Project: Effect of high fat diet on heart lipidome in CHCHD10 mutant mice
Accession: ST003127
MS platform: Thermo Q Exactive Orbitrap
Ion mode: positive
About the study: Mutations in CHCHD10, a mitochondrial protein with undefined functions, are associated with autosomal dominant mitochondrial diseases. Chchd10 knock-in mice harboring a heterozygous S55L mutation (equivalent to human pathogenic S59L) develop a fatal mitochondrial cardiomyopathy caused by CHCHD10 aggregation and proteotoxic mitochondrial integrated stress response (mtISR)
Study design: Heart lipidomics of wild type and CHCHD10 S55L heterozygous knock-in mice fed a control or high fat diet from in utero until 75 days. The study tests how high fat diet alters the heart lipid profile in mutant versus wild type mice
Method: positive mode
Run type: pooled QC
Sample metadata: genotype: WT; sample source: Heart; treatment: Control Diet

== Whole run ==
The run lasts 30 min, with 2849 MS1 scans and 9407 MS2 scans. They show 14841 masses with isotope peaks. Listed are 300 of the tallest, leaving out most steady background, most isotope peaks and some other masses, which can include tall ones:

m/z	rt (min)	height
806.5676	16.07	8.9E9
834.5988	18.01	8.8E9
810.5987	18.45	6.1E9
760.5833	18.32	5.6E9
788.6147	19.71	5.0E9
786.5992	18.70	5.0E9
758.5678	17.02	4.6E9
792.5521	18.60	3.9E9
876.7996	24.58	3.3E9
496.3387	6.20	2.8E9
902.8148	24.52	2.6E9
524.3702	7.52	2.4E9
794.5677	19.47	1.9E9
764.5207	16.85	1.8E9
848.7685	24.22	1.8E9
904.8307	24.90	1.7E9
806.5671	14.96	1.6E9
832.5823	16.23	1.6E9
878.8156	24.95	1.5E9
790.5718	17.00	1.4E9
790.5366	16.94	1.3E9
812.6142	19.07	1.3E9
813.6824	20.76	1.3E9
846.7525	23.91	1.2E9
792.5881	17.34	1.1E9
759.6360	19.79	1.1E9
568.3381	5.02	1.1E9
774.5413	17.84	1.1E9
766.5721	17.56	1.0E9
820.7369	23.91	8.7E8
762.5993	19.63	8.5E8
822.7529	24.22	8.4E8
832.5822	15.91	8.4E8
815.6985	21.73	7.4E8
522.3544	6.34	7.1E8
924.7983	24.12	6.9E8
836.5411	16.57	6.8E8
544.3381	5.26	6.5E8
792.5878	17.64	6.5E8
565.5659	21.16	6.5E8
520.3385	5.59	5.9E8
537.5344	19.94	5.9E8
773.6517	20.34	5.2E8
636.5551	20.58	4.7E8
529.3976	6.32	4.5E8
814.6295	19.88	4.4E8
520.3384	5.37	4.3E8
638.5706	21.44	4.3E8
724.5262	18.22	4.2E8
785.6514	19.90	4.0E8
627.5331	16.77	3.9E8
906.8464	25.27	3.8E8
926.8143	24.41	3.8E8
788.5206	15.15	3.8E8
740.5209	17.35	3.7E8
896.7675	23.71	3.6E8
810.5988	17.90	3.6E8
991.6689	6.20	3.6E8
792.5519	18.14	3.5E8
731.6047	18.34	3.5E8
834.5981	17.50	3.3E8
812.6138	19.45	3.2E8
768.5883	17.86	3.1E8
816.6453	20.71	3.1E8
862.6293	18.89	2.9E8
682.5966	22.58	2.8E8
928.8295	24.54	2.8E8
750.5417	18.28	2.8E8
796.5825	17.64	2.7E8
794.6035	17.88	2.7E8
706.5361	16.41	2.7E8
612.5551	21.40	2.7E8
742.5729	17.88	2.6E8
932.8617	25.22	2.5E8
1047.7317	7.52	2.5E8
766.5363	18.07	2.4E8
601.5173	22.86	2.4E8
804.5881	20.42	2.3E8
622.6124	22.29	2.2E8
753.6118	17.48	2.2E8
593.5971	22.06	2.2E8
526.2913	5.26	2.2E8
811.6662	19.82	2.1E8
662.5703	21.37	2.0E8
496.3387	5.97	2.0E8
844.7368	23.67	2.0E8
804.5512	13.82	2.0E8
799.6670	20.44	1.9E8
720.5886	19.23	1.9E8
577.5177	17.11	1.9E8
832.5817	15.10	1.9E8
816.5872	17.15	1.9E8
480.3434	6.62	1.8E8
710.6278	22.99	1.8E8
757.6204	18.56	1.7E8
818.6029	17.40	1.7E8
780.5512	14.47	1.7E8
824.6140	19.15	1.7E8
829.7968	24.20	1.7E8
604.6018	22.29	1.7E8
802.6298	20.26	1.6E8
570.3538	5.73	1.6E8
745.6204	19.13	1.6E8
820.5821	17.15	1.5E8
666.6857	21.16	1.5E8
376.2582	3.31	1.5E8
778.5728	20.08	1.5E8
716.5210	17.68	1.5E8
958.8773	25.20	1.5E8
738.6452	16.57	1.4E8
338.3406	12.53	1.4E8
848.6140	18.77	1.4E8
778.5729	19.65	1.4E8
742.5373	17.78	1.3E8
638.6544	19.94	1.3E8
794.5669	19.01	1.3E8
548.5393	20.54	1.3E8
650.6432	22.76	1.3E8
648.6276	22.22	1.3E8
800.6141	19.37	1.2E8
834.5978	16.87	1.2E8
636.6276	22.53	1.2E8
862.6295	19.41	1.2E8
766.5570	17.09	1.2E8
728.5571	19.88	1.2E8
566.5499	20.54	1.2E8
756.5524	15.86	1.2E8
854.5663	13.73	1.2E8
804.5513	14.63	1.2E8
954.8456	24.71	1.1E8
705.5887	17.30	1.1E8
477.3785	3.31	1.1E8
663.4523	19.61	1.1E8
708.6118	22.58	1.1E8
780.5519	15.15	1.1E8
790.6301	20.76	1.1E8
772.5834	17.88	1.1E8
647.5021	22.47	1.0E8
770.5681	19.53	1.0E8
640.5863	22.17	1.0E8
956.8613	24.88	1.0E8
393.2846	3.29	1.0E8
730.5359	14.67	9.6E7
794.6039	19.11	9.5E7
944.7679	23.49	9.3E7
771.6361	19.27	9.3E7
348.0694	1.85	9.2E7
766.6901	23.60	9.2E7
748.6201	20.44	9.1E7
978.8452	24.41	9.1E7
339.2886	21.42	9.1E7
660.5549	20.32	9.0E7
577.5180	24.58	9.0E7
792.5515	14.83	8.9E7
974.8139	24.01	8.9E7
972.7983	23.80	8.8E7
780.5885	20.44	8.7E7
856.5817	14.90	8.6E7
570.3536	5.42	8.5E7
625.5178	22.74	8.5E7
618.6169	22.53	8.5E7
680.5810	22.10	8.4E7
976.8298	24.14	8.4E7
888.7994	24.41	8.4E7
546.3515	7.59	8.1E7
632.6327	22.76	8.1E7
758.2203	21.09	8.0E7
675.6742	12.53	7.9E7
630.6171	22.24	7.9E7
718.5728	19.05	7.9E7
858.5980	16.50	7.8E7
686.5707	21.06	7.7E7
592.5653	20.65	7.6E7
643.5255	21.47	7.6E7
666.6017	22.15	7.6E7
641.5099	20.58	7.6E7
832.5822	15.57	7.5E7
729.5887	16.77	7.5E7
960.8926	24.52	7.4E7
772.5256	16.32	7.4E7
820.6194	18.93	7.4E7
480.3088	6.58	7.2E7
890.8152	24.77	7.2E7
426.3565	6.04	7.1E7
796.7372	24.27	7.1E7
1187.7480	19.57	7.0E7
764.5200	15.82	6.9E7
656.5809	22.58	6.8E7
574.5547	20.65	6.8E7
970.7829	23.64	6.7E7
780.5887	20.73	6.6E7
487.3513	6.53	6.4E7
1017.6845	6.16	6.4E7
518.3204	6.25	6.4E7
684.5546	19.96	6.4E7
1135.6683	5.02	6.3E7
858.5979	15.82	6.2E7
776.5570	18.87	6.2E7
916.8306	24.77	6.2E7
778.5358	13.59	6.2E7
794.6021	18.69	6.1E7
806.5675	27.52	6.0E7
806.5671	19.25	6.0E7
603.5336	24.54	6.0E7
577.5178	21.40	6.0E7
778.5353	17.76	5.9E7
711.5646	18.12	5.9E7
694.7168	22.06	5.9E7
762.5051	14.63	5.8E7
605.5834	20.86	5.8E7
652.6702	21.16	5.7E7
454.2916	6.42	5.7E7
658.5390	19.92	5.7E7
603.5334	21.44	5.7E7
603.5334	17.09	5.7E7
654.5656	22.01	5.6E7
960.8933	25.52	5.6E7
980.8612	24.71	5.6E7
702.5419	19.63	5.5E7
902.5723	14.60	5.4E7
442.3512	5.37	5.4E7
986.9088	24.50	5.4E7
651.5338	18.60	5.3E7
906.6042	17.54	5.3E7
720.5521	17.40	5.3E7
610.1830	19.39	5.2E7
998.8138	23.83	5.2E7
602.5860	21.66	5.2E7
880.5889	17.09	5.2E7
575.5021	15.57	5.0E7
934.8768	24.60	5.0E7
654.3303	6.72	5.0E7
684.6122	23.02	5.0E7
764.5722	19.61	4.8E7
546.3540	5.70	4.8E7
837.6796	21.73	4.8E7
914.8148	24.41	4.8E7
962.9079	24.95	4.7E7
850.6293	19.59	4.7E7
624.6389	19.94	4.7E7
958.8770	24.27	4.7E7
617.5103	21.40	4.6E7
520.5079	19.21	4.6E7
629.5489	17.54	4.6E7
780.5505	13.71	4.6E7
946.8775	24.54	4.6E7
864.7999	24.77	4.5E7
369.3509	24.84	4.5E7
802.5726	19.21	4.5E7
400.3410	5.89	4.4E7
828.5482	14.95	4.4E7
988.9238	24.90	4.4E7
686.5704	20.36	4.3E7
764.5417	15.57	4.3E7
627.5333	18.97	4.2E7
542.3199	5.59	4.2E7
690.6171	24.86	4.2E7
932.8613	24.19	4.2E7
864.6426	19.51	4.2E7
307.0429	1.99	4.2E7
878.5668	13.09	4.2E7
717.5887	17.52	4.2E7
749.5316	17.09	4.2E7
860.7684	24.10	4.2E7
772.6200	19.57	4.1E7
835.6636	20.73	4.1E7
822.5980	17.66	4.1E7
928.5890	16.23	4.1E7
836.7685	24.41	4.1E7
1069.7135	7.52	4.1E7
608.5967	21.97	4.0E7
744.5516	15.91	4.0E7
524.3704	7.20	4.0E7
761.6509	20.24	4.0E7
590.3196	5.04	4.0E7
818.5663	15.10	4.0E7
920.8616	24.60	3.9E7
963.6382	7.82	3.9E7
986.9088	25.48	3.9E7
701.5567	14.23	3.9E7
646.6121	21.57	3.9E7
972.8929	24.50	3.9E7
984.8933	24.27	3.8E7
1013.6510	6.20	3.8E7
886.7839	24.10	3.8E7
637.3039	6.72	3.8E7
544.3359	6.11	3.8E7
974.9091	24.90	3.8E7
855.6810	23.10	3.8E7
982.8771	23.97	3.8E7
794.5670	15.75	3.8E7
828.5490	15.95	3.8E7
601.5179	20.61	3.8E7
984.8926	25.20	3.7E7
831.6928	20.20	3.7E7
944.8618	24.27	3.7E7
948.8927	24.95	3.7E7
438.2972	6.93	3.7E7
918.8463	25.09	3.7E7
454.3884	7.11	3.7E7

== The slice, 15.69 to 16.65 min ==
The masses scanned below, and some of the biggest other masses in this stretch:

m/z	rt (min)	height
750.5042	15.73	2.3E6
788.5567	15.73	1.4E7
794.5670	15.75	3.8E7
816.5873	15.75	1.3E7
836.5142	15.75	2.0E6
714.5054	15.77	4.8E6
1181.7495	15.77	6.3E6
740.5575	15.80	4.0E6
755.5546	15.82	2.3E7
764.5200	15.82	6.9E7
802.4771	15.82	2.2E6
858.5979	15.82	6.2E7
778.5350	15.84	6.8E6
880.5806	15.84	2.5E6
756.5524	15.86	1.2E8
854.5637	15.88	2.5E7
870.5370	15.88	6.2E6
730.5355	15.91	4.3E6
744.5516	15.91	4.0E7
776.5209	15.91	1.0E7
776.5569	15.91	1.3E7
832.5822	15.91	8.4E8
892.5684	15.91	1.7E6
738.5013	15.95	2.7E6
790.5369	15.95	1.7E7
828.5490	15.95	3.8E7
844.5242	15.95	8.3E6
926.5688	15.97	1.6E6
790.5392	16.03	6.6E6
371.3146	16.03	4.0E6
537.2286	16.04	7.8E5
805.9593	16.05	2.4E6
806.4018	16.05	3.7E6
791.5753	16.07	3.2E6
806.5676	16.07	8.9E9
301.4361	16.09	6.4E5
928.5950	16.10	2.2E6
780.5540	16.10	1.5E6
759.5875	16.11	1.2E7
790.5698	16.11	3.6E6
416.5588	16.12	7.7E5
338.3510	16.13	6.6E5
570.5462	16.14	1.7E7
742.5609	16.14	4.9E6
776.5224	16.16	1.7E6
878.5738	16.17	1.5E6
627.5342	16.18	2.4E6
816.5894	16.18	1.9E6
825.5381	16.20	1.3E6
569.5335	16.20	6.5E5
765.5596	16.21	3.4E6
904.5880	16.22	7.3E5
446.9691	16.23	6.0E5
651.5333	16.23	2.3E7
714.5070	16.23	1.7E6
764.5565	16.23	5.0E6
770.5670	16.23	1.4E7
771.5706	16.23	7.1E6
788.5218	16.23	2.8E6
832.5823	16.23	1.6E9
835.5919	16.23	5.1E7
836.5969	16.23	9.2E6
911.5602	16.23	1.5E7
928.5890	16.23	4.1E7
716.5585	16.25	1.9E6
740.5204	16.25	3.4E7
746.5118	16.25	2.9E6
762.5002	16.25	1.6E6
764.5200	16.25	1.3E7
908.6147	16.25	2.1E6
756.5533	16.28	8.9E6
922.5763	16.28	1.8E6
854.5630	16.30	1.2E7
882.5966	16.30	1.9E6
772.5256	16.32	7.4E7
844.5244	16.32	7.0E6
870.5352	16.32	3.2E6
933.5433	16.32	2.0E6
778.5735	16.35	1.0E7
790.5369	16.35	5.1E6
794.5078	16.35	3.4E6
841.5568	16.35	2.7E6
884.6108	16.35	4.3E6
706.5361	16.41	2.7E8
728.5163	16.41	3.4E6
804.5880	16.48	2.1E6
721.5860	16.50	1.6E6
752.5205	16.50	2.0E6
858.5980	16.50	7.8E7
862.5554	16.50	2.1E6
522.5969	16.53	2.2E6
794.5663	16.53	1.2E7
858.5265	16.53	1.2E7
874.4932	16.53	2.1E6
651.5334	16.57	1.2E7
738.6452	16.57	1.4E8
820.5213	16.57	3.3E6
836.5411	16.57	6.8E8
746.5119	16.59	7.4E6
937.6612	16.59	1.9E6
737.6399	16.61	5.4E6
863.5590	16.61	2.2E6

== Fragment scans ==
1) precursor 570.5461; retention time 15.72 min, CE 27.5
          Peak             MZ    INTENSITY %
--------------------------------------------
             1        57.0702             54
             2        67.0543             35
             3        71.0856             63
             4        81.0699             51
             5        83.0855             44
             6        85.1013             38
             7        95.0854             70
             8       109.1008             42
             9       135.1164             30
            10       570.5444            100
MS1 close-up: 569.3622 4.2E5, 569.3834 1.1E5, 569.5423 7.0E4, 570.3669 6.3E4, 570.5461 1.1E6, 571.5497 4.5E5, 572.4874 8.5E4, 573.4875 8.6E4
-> Small ions: 135.1164 C10H15+, 109.1008 C8H13+, 95.0854 C7H11+, 85.1013 C6H13+, 83.0855 C6H11+, 81.0699 C6H9+, 71.0856 C5H11+, 67.0543 C5H7+, 57.0702 C4H9+. No formula scored well. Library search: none.

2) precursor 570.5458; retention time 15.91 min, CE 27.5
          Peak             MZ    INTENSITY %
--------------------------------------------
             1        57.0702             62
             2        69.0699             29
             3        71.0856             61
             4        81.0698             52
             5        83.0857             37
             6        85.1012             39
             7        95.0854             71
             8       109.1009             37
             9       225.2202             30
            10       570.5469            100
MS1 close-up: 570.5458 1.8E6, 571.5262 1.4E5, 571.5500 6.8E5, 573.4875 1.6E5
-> Small ions: 109.1009 C8H13+, 95.0854 C7H11+, 85.1012 C6H13+, 83.0857 C6H11+, 81.0698 C6H9+, 71.0856 C5H11+, 69.0699 C5H9+, 57.0702 C4H9+. No formula scored well. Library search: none.

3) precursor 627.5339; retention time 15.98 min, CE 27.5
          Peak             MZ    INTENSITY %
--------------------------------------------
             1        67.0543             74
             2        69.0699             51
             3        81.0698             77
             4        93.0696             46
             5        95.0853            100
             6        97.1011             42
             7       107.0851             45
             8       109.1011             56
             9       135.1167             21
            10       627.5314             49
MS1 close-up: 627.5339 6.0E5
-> Best ion formula, uncertain: C41H71O4+. (p = 0.87). Class: Glycerolipids.
Assigned peaks:
627.5314: C41H71O4+ precursor
135.1167: C10H15+
109.1011: C8H13+
107.0851: C8H11+
97.1011: C7H13+
95.0853: C7H11+
93.0696: C7H9+
81.0698: C6H9+
69.0699: C5H9+
67.0543: C5H7+

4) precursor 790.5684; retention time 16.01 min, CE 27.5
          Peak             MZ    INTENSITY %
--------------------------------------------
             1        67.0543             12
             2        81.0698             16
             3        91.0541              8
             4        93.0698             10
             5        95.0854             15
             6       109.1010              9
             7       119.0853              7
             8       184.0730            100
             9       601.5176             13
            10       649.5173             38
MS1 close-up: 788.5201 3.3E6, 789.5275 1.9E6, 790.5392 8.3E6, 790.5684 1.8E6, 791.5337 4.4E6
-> Small ions: 119.0853 C9H11+, 109.1010 C8H13+, 95.0854 C7H11+, 93.0698 C7H9+, 91.0541 C7H7+, 81.0698 C6H9+, 67.0543 C5H7+. No formula scored well. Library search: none. The spectrum may be mixed.

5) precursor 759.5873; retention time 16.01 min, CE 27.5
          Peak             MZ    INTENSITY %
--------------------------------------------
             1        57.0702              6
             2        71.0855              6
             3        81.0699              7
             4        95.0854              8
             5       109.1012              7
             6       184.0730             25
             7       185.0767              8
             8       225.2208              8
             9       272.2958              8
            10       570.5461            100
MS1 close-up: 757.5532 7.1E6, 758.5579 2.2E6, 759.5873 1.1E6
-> Small ions: 109.1012 C8H13+, 95.0854 C7H11+, 81.0699 C6H9+, 71.0855 C5H11+, 57.0702 C4H9+. Candidate ion formulas, none certain: C45H79N2O7+ 0.22. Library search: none.

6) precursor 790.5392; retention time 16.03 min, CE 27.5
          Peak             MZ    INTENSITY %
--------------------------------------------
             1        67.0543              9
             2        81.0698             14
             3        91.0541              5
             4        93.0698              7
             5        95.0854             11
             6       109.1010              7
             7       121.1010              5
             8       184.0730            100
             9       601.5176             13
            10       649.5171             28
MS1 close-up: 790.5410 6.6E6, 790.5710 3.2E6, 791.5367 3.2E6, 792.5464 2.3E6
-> Best ion formula, uncertain: C45H77NO8P+. (p = 0.86). Class: Glycerophospholipids.
Assigned peaks:
649.5171: C43H69O4+
601.5176: C39H69O4+
121.1010: C9H13+
109.1010: C8H13+
95.0854: C7H11+
93.0698: C7H9+
91.0541: C7H7+
81.0698: C6H9+
67.0543: C5H7+

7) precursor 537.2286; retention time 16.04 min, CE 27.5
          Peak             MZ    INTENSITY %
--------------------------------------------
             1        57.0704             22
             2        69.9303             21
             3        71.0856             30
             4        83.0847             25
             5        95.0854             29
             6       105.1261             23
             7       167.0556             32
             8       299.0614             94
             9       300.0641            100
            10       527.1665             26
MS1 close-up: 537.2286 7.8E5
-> Small ions: 95.0854 C7H11+, 71.0856 C5H11+, 57.0704 C4H9+. No formula scored well. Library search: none.

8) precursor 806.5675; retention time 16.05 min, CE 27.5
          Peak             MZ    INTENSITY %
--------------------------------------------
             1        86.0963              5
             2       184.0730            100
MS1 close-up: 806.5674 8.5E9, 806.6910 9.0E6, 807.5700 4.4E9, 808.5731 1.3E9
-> [M+H]+ of PC 38:6, C46H80NO8P. (p = 0.97).
Assigned peaks:
86.0963: C5H12N+

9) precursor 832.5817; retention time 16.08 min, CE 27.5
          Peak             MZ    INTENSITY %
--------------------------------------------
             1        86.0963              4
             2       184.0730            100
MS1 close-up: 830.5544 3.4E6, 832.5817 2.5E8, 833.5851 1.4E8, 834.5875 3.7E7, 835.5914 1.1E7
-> Likely formula C48H82NO8P ([M+H]+, ion C48H83NO8P+). (p = 0.99). Class: Glycerophospholipids.
Assigned peaks:
86.0963: C5H12N+

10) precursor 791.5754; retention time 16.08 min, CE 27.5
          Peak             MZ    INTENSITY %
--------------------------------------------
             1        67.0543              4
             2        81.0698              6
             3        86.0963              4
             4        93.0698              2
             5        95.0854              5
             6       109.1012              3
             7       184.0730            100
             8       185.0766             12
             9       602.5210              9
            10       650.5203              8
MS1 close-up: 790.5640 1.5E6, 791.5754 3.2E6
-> A weak lead: PC O-38:7, C46H80NO7P, [M+H]+. What was isolated is the M+1 isotope of that ion. (p = 0.69)

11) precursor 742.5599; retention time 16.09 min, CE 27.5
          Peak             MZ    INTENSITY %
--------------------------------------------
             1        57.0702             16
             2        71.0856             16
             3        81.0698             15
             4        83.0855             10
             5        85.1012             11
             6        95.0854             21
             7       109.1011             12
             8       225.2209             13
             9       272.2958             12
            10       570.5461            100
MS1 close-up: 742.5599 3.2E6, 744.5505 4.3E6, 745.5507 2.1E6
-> Candidate ion formulas, none certain: C45H76NO7+ 0.73. If C45H76NO7+: peaks explained: 225.2209 C15H29O+, 109.1011 C8H13+, 95.0854 C7H11+, 85.1012 C6H13+, 83.0855 C6H11+, 81.0698 C6H9+, 71.0856 C5H11+, 57.0702 C4H9+. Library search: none.

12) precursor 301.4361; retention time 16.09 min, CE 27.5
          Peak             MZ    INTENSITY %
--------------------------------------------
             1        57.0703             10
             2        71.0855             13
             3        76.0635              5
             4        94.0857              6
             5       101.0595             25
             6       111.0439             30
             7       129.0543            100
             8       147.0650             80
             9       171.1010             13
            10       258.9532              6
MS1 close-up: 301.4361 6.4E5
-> Small ions: 101.0595 C5H9O2+, 71.0855 C5H11+, 57.0703 C4H9+. No formula scored well. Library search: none.

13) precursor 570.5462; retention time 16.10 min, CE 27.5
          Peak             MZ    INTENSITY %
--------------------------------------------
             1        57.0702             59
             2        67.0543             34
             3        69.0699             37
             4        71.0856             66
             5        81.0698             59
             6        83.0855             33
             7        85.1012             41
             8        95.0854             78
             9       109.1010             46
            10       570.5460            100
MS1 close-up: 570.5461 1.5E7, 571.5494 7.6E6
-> Small ions: 109.1010 C8H13+, 95.0854 C7H11+, 85.1012 C6H13+, 83.0855 C6H11+, 81.0698 C6H9+, 71.0856 C5H11+, 69.0699 C5H9+, 67.0543 C5H7+, 57.0702 C4H9+. Candidate ion formulas, none certain: C35H72NO4+ 0.45. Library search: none.

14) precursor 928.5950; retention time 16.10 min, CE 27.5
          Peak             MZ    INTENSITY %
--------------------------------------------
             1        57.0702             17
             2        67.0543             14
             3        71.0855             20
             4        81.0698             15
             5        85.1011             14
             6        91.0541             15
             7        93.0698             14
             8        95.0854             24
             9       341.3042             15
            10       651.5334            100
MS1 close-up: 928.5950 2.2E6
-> Small ions: 95.0854 C7H11+, 93.0698 C7H9+, 91.0541 C7H7+, 85.1011 C6H13+, 81.0698 C6H9+, 71.0855 C5H11+, 67.0543 C5H7+, 57.0702 C4H9+. No formula scored well. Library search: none.

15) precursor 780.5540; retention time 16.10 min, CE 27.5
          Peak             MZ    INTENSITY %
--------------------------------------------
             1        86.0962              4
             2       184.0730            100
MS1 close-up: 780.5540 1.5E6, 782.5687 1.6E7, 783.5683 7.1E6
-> Likely formula C44H78NO8P ([M+H]+, ion C44H79NO8P+). (p = 1.00) Class: Glycerophospholipids.

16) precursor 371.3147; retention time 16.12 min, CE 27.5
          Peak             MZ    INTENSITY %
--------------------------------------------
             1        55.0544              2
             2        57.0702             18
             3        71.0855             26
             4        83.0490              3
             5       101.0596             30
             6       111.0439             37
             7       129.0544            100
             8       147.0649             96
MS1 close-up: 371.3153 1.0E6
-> Putatively Di(2-ethylhexyl) adipate (C22H42O4, [M+H]+): CCCCC(CC)COC(=O)CCCCC(=O)OCC(CC)CCCC. Compound class: Lipids and lipid-like molecules > Fatty Acyls.
Assigned peaks:
147.0649: C6H11O4+
129.0544: C6H9O3+
111.0439: C6H7O2+
101.0596: C5H9O2+
71.0855: C5H11+
57.0702: C4H9+ (*CCCC)
55.0544: C4H7+

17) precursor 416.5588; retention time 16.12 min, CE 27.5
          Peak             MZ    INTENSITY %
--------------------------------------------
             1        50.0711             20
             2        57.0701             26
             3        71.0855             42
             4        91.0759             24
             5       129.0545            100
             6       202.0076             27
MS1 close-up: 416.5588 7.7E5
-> Small ions: 129.0545 C6H9O3+, 71.0855 C5H11+, 57.0701 C4H9+. No formula scored well. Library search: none.

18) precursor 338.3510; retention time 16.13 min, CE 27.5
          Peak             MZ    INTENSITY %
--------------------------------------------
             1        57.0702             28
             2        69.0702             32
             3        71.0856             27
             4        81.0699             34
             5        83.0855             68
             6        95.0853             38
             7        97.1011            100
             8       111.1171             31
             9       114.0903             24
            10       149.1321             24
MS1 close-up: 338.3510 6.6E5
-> Small ions: 111.1171 C8H15+, 97.1011 C7H13+, 95.0853 C7H11+, 83.0855 C6H11+, 81.0699 C6H9+, 71.0856 C5H11+, 69.0702 C5H9+, 57.0702 C4H9+. Candidate ion formulas, none certain: C21H44N3+ 0.13. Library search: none.

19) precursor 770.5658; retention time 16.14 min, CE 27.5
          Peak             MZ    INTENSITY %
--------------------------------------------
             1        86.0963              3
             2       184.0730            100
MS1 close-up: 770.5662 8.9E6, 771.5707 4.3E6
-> Composition C43H81NO8P+; not identified further. (p = 0.99) Class: Glycerophospholipids.

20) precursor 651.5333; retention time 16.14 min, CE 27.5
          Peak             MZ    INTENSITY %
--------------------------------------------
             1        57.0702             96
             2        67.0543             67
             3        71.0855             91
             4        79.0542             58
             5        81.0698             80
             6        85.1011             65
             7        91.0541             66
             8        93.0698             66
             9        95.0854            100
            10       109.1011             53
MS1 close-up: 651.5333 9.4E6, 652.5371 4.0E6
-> Best ion formula, uncertain: C43H71O4+.
Assigned peaks:
109.1011: C8H13+
95.0854: C7H11+
93.0698: C7H9+
91.0541: C7H7+
85.1011: C6H13+
81.0698: C6H9+
79.0542: C6H7+
71.0855: C5H11+
67.0543: C5H7+
57.0702: C4H9+

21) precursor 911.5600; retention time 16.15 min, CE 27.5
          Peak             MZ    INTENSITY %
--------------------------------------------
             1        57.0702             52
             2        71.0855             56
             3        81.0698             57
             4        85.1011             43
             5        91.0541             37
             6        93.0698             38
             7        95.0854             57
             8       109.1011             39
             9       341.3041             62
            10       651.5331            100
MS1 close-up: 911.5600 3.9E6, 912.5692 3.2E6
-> [M+H]+ of PI 40:6, C49H83O13P. (p = 0.94).
Assigned peaks:
341.3041: C21H41O3+
109.1011: C8H13+
95.0854: C7H11+
93.0698: C7H9+
91.0541: C7H7+
85.1011: C6H13+
81.0698: C6H9+
71.0855: C5H11+
57.0702: C4H9+

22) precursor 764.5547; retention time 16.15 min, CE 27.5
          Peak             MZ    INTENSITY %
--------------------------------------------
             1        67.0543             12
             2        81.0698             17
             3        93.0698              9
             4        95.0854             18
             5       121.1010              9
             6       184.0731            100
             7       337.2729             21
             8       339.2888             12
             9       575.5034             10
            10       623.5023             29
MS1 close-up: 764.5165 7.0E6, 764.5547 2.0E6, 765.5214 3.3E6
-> Likely formula C44H78NO7P ([M+H]+, ion C44H79NO7P+). (p = 0.90) Class: Glycerophospholipids. The spectrum may be mixed.
Assigned peaks:
575.5034: C37H67O4+
339.2888: C21H39O3+
337.2729: C21H37O3+
121.1010: C9H13+
95.0854: C7H11+
93.0698: C7H9+
81.0698: C6H9+
67.0543: C5H7+

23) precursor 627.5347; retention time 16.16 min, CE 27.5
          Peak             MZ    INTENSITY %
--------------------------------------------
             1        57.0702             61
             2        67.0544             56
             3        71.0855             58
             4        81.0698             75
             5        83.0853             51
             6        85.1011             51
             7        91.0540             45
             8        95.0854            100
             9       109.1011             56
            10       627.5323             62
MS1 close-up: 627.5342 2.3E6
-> Best ion formula, uncertain: C41H71O4+. (p = 0.51).
Assigned peaks:
627.5323: C41H71O4+ precursor
109.1011: C8H13+
95.0854: C7H11+
91.0540: C7H7+
85.1011: C6H13+
83.0853: C6H11+
81.0698: C6H9+
71.0855: C5H11+
67.0544: C5H7+
57.0702: C4H9+

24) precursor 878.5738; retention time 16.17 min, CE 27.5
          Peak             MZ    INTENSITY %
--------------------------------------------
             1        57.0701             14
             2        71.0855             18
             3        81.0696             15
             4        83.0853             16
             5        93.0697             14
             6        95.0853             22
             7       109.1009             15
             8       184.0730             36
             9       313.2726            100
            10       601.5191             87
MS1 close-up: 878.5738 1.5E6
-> Fragments are those of a phosphatidylinositol. Mass fits PI 36:3, C45H81O13P, as [M+NH4]+.
Assigned peaks:
601.5191: C39H69O4+
313.2726: C19H37O3+
109.1009: C8H13+
95.0853: C7H11+
93.0697: C7H9+
83.0853: C6H11+
81.0696: C6H9+
71.0855: C5H11+
57.0701: C4H9+

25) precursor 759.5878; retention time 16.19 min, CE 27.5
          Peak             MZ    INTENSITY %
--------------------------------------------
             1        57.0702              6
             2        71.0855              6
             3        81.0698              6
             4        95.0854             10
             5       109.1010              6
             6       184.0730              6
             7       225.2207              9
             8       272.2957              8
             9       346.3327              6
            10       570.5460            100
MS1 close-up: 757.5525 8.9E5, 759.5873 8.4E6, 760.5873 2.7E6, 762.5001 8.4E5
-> Small ions: 109.1010 C8H13+, 95.0854 C7H11+, 81.0698 C6H9+, 71.0855 C5H11+, 57.0702 C4H9+. Candidate ion formulas, none certain: C45H79N2O7+ 0.12. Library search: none.

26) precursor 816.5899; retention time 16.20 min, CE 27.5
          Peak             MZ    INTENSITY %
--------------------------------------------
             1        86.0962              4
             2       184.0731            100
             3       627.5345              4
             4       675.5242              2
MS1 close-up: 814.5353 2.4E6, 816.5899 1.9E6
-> ether phosphatidylcholine; PC O-40:8; C48H82NO7P; [M+H]+. Sum composition; the individual chains are not resolved.
Assigned peaks:
86.0962: C5H12N+

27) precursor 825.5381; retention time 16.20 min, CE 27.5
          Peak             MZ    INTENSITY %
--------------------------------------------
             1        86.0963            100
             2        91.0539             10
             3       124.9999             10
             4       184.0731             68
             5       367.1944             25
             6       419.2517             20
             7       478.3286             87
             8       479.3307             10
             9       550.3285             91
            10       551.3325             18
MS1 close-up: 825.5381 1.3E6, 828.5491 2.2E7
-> Small ions: 91.0539 C7H7+, 86.0963 C5H12N+. No formula scored well. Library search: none.

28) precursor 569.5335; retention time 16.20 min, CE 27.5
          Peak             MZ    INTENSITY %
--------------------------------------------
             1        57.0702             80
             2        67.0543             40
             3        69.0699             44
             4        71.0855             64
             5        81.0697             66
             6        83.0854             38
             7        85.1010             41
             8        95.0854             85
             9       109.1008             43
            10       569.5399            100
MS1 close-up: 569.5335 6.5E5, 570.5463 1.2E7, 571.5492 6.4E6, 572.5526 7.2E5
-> Small ions: 109.1008 C8H13+, 95.0854 C7H11+, 85.1010 C6H13+, 83.0854 C6H11+, 81.0697 C6H9+, 71.0855 C5H11+, 69.0699 C5H9+, 67.0543 C5H7+, 57.0702 C4H9+. No formula scored well. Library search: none.

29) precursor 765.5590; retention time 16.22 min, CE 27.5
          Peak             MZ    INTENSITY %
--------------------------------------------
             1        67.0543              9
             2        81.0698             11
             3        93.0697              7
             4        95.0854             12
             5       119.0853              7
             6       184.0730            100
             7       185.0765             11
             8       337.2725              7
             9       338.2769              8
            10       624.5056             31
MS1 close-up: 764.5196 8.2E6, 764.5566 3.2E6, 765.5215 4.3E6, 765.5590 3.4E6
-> Likely the lipid PC O-36:6 (C44H78NO7P, [M+H]+). What was isolated is the M+1 isotope of that ion. (p = 0.83) The spectrum may be mixed.

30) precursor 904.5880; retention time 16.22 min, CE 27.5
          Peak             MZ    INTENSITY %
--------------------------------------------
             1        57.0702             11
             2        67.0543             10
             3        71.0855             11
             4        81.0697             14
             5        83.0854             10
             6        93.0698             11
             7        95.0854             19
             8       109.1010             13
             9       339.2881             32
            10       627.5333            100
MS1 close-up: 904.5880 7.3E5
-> PI 38:4, C47H83O13P, [M+NH4]+; phosphatidylinositol by its class-specific fragments.
Assigned peaks:
627.5333: C41H71O4+
339.2881: C21H39O3+
109.1010: C8H13+
95.0854: C7H11+
93.0698: C7H9+
83.0854: C6H11+
81.0697: C6H9+
71.0855: C5H11+
67.0543: C5H7+
57.0702: C4H9+

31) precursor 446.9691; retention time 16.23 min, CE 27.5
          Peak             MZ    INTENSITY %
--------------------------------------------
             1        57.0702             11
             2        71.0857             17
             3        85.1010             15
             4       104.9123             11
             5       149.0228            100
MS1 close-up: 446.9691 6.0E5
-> Small ions: 85.1010 C6H13+, 71.0857 C5H11+, 57.0702 C4H9+. Candidate ion formulas, none certain: C9H14NaO15P2+ 0.22. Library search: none.

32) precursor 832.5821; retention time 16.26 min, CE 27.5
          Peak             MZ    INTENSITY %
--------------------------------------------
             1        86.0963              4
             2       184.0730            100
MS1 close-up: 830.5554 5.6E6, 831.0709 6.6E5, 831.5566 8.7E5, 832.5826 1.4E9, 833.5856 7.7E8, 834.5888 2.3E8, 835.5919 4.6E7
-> Likely formula C48H82NO8P ([M+H]+, ion C48H83NO8P+). (p = 1.00). Class: Glycerophospholipids.
Assigned peaks:
86.0963: C5H12N+

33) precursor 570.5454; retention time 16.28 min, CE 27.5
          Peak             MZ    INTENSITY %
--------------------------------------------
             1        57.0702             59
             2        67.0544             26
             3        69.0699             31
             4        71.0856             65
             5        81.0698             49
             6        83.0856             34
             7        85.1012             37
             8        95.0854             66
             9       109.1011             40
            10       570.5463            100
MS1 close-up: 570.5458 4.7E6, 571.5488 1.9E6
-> Small ions: 109.1011 C8H13+, 95.0854 C7H11+, 85.1012 C6H13+, 83.0856 C6H11+, 81.0698 C6H9+, 71.0856 C5H11+, 69.0699 C5H9+, 67.0544 C5H7+, 57.0702 C4H9+. No formula scored well. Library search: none.

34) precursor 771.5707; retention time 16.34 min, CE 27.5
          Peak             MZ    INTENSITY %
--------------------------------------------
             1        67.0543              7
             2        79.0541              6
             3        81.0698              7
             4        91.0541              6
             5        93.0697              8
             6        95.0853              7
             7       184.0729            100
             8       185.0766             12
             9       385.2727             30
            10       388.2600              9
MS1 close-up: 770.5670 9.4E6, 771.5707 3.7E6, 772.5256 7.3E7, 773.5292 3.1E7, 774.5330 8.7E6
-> Composition C43H81NO8P+; not identified further. (p = 0.97) Class: Glycerophospholipids. What was isolated is the M+1 isotope of that ion.

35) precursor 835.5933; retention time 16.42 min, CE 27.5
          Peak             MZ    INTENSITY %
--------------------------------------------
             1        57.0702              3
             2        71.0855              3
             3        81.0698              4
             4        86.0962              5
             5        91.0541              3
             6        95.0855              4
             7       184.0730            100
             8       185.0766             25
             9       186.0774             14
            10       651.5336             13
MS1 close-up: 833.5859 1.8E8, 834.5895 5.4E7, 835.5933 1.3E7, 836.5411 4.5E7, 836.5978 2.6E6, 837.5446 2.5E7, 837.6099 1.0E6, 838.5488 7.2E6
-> Best ion formula, uncertain: C47H84N2O8P+.
Assigned peaks:
86.0962: C5H12N+

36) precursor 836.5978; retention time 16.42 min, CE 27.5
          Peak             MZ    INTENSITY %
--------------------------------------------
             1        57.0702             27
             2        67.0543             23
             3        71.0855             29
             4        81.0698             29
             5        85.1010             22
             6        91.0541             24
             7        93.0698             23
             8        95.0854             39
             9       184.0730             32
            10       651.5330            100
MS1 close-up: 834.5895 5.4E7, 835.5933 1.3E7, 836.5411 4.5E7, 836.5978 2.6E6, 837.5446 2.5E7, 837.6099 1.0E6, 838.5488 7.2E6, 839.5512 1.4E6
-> Small ions: 95.0854 C7H11+, 93.0698 C7H9+, 91.0541 C7H7+, 85.1010 C6H13+, 81.0698 C6H9+, 71.0855 C5H11+, 67.0543 C5H7+, 57.0702 C4H9+. No formula scored well. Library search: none. The spectrum may be mixed.

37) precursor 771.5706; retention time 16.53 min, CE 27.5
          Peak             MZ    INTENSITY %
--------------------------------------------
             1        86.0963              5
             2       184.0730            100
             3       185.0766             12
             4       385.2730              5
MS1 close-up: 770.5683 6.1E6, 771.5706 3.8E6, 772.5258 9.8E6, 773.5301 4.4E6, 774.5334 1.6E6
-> Composition C43H81NO8P+; not identified further. (p = 0.97) Class: Glycerophospholipids. What was isolated is the M+1 isotope of that ion.

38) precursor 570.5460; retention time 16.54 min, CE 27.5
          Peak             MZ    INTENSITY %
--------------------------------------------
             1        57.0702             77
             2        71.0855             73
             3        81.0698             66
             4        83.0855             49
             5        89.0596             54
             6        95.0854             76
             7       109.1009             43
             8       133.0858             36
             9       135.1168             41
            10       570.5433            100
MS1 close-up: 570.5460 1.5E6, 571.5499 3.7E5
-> Small ions: 135.1168 C10H15+, 133.0858 C6H13O3+, 109.1009 C8H13+, 95.0854 C7H11+, 89.0596 C4H9O2+, 83.0855 C6H11+, 81.0698 C6H9+, 71.0855 C5H11+, 57.0702 C4H9+. No formula scored well. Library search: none.

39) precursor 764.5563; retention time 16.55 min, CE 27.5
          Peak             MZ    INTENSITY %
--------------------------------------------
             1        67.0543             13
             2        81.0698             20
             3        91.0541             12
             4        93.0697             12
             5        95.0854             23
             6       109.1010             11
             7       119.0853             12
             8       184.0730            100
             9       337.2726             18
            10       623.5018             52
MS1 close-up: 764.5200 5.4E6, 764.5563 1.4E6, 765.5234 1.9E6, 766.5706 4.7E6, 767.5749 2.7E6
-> Best ion formula, uncertain: C44H79NO7P+. (p = 0.68) The spectrum may be mixed.
Assigned peaks:
337.2726: C21H37O3+
119.0853: C9H11+
109.1010: C8H13+
95.0854: C7H11+
93.0697: C7H9+
91.0541: C7H7+
81.0698: C6H9+
67.0543: C5H7+

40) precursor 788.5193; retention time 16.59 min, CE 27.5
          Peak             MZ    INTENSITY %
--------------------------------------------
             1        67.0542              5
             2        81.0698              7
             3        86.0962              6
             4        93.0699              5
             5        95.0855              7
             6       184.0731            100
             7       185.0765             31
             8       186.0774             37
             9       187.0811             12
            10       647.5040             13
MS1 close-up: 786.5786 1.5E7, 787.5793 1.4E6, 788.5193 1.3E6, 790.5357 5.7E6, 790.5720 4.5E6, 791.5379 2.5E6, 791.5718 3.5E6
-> Composition C45H75NO8P+; not identified further. (p = 0.94). Class: Glycerophospholipids. A better scan would help confirm this.
Assigned peaks:
647.5040: C43H67O4+
95.0855: C7H11+
93.0699: C7H9+
86.0962: C5H12N+
81.0698: C6H9+
67.0542: C5H7+

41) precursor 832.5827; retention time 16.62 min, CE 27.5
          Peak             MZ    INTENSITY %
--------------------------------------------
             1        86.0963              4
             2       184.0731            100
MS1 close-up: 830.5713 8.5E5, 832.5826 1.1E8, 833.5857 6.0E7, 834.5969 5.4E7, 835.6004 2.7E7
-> Likely formula C48H82NO8P ([M+H]+, ion C48H83NO8P+). (p = 1.00). Class: Glycerophospholipids.
Assigned peaks:
86.0963: C5H12N+

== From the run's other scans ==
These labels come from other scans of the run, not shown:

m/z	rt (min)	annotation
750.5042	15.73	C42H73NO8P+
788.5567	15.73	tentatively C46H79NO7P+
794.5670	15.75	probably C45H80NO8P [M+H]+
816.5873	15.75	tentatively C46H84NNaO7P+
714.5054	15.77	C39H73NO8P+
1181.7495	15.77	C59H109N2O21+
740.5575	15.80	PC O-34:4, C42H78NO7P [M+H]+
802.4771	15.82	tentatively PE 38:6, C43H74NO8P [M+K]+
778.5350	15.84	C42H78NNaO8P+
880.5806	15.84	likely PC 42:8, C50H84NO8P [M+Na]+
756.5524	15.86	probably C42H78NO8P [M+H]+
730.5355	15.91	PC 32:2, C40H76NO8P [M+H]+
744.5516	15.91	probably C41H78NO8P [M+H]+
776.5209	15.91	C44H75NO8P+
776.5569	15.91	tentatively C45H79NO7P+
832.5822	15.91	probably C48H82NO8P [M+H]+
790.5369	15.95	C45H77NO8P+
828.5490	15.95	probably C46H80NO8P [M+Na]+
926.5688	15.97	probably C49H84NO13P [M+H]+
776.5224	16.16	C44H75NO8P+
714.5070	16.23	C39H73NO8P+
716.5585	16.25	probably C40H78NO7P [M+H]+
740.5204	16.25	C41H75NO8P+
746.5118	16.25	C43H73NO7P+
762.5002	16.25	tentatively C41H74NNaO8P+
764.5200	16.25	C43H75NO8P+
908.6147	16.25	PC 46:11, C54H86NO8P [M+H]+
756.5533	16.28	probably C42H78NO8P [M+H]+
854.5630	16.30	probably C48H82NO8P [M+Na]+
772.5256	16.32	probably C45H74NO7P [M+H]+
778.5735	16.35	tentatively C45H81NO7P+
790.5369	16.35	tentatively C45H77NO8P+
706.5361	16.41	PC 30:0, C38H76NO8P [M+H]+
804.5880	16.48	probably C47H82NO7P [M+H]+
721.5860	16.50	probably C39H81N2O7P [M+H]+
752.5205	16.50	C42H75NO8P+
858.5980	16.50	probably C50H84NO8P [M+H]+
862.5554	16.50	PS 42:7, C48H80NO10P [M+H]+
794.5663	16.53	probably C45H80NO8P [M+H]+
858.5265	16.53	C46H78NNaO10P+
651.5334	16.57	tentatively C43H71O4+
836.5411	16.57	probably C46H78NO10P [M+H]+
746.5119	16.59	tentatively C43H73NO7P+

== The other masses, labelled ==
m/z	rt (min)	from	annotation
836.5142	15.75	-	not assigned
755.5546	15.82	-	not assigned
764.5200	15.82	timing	probably [M+H]+ of the molecule that gives 802.4771 (tentatively PE 38:6)
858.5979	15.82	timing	probably [M+H]+ of the molecule that gives 880.5806 (likely PC 42:8)
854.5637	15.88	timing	probably [M+Na]+ of the molecule that gives 832.5822 (C48H82NO8P)
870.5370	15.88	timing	probably [M+K]+ of the molecule that gives 832.5822 (C48H82NO8P)
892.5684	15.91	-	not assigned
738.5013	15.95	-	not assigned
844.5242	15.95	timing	probably [M+K]+ of the molecule that gives 828.5490 (C46H80NO8P)
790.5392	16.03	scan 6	tentatively C45H77NO8P+
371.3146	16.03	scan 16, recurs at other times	putatively Di(2-ethylhexyl) adipate, C22H42O4 [M+H]+, usually a lab contaminant (perhaps background, or a peak's tail)
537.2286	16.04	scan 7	not assigned
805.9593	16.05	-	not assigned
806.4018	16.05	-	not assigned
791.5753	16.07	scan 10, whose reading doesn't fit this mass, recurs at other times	not assigned (perhaps background, or a peak's tail)
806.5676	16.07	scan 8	PC 38:6, C46H80NO8P [M+H]+
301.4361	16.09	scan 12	not assigned
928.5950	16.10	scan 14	not assigned
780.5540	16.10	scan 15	probably C44H78NO8P [M+H]+
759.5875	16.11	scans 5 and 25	not assigned
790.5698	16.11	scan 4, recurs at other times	not assigned (perhaps background, or a peak's tail)
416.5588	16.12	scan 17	not assigned
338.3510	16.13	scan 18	not assigned
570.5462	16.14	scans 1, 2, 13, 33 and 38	not assigned
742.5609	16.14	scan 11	not assigned
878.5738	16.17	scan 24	PI 36:3, C45H81O13P [M+NH4]+
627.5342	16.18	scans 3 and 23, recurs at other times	tentatively C41H71O4+ (perhaps background, or a peak's tail)
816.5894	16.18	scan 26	PC O-40:8, C48H82NO7P [M+H]+
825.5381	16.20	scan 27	not assigned
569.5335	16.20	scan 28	not assigned
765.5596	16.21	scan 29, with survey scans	probably an isotope peak of 764.5565
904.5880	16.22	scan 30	PI 38:4, C47H83O13P [M+NH4]+
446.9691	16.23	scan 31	not assigned
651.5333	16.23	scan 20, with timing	C43H71O4+, probably an in-source fragment of the molecule that gives 911.5602 (PI 40:6)
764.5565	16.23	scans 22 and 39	probably C44H78NO7P [M+H]+ (the spectrum may be mixed)
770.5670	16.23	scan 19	C43H81NO8P+
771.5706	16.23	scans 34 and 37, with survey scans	probably an isotope peak of 770.5670
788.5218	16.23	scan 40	probably C45H75NO8P+
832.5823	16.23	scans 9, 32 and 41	probably C48H82NO8P [M+H]+
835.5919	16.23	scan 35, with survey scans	probably an isotope peak of 832.5823, and not the ion that its scan alone suggests
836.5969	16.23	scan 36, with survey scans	probably an isotope peak of 832.5823
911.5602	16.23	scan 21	PI 40:6, C49H83O13P [M+H]+
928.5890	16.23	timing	probably [M+NH4]+ of the molecule that gives 911.5602 (PI 40:6)
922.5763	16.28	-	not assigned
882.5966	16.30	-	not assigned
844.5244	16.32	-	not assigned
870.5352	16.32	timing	probably [M+K]+ of the molecule that gives 854.5630 (C48H82NO8P)
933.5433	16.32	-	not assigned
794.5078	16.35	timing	probably [M+K]+ of the molecule that gives 756.5533 (C42H78NO8P)
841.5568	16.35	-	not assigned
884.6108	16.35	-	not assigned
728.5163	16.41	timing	probably [M+Na]+ of the molecule that gives 706.5361 (PC 30:0)
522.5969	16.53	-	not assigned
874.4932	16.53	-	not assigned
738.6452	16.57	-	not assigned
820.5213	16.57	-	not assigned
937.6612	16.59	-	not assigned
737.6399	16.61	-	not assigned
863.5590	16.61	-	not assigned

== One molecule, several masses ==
- At 15.82 min, 2 masses probably come from one molecule, tentatively PE 38:6 (C43H74NO8P): 802.4771 [M+K]+ and 764.5200 [M+H]+.
- At 15.84 min, 2 masses probably come from one molecule, likely PC 42:8 (C50H84NO8P): 880.5806 [M+Na]+ and 858.5979 [M+H]+.
- At 15.91 min, 3 masses probably come from one molecule, C48H82NO8P: 832.5822 [M+H]+, 854.5637 [M+Na]+ and 870.5370 [M+K]+.
- At 15.95 min, 2 masses probably come from one molecule, C46H80NO8P: 828.5490 [M+Na]+ and 844.5242 [M+K]+.
- At 16.23 min, 3 masses probably come from one molecule, PI 40:6 (C49H83O13P): 911.5602 [M+H]+, 928.5890 [M+NH4]+ and 651.5333 fragment.
- At 16.28 min, 2 masses probably come from one molecule, C42H78NO8P: 756.5533 [M+H]+ and 794.5078 [M+K]+.
- At 16.30 min, 2 masses probably come from one molecule, C48H82NO8P: 854.5630 [M+Na]+ and 870.5352 [M+K]+.
- At 16.41 min, 2 masses probably come from one molecule, PC 30:0 (C38H76NO8P): 706.5361 [M+H]+ and 728.5163 [M+Na]+.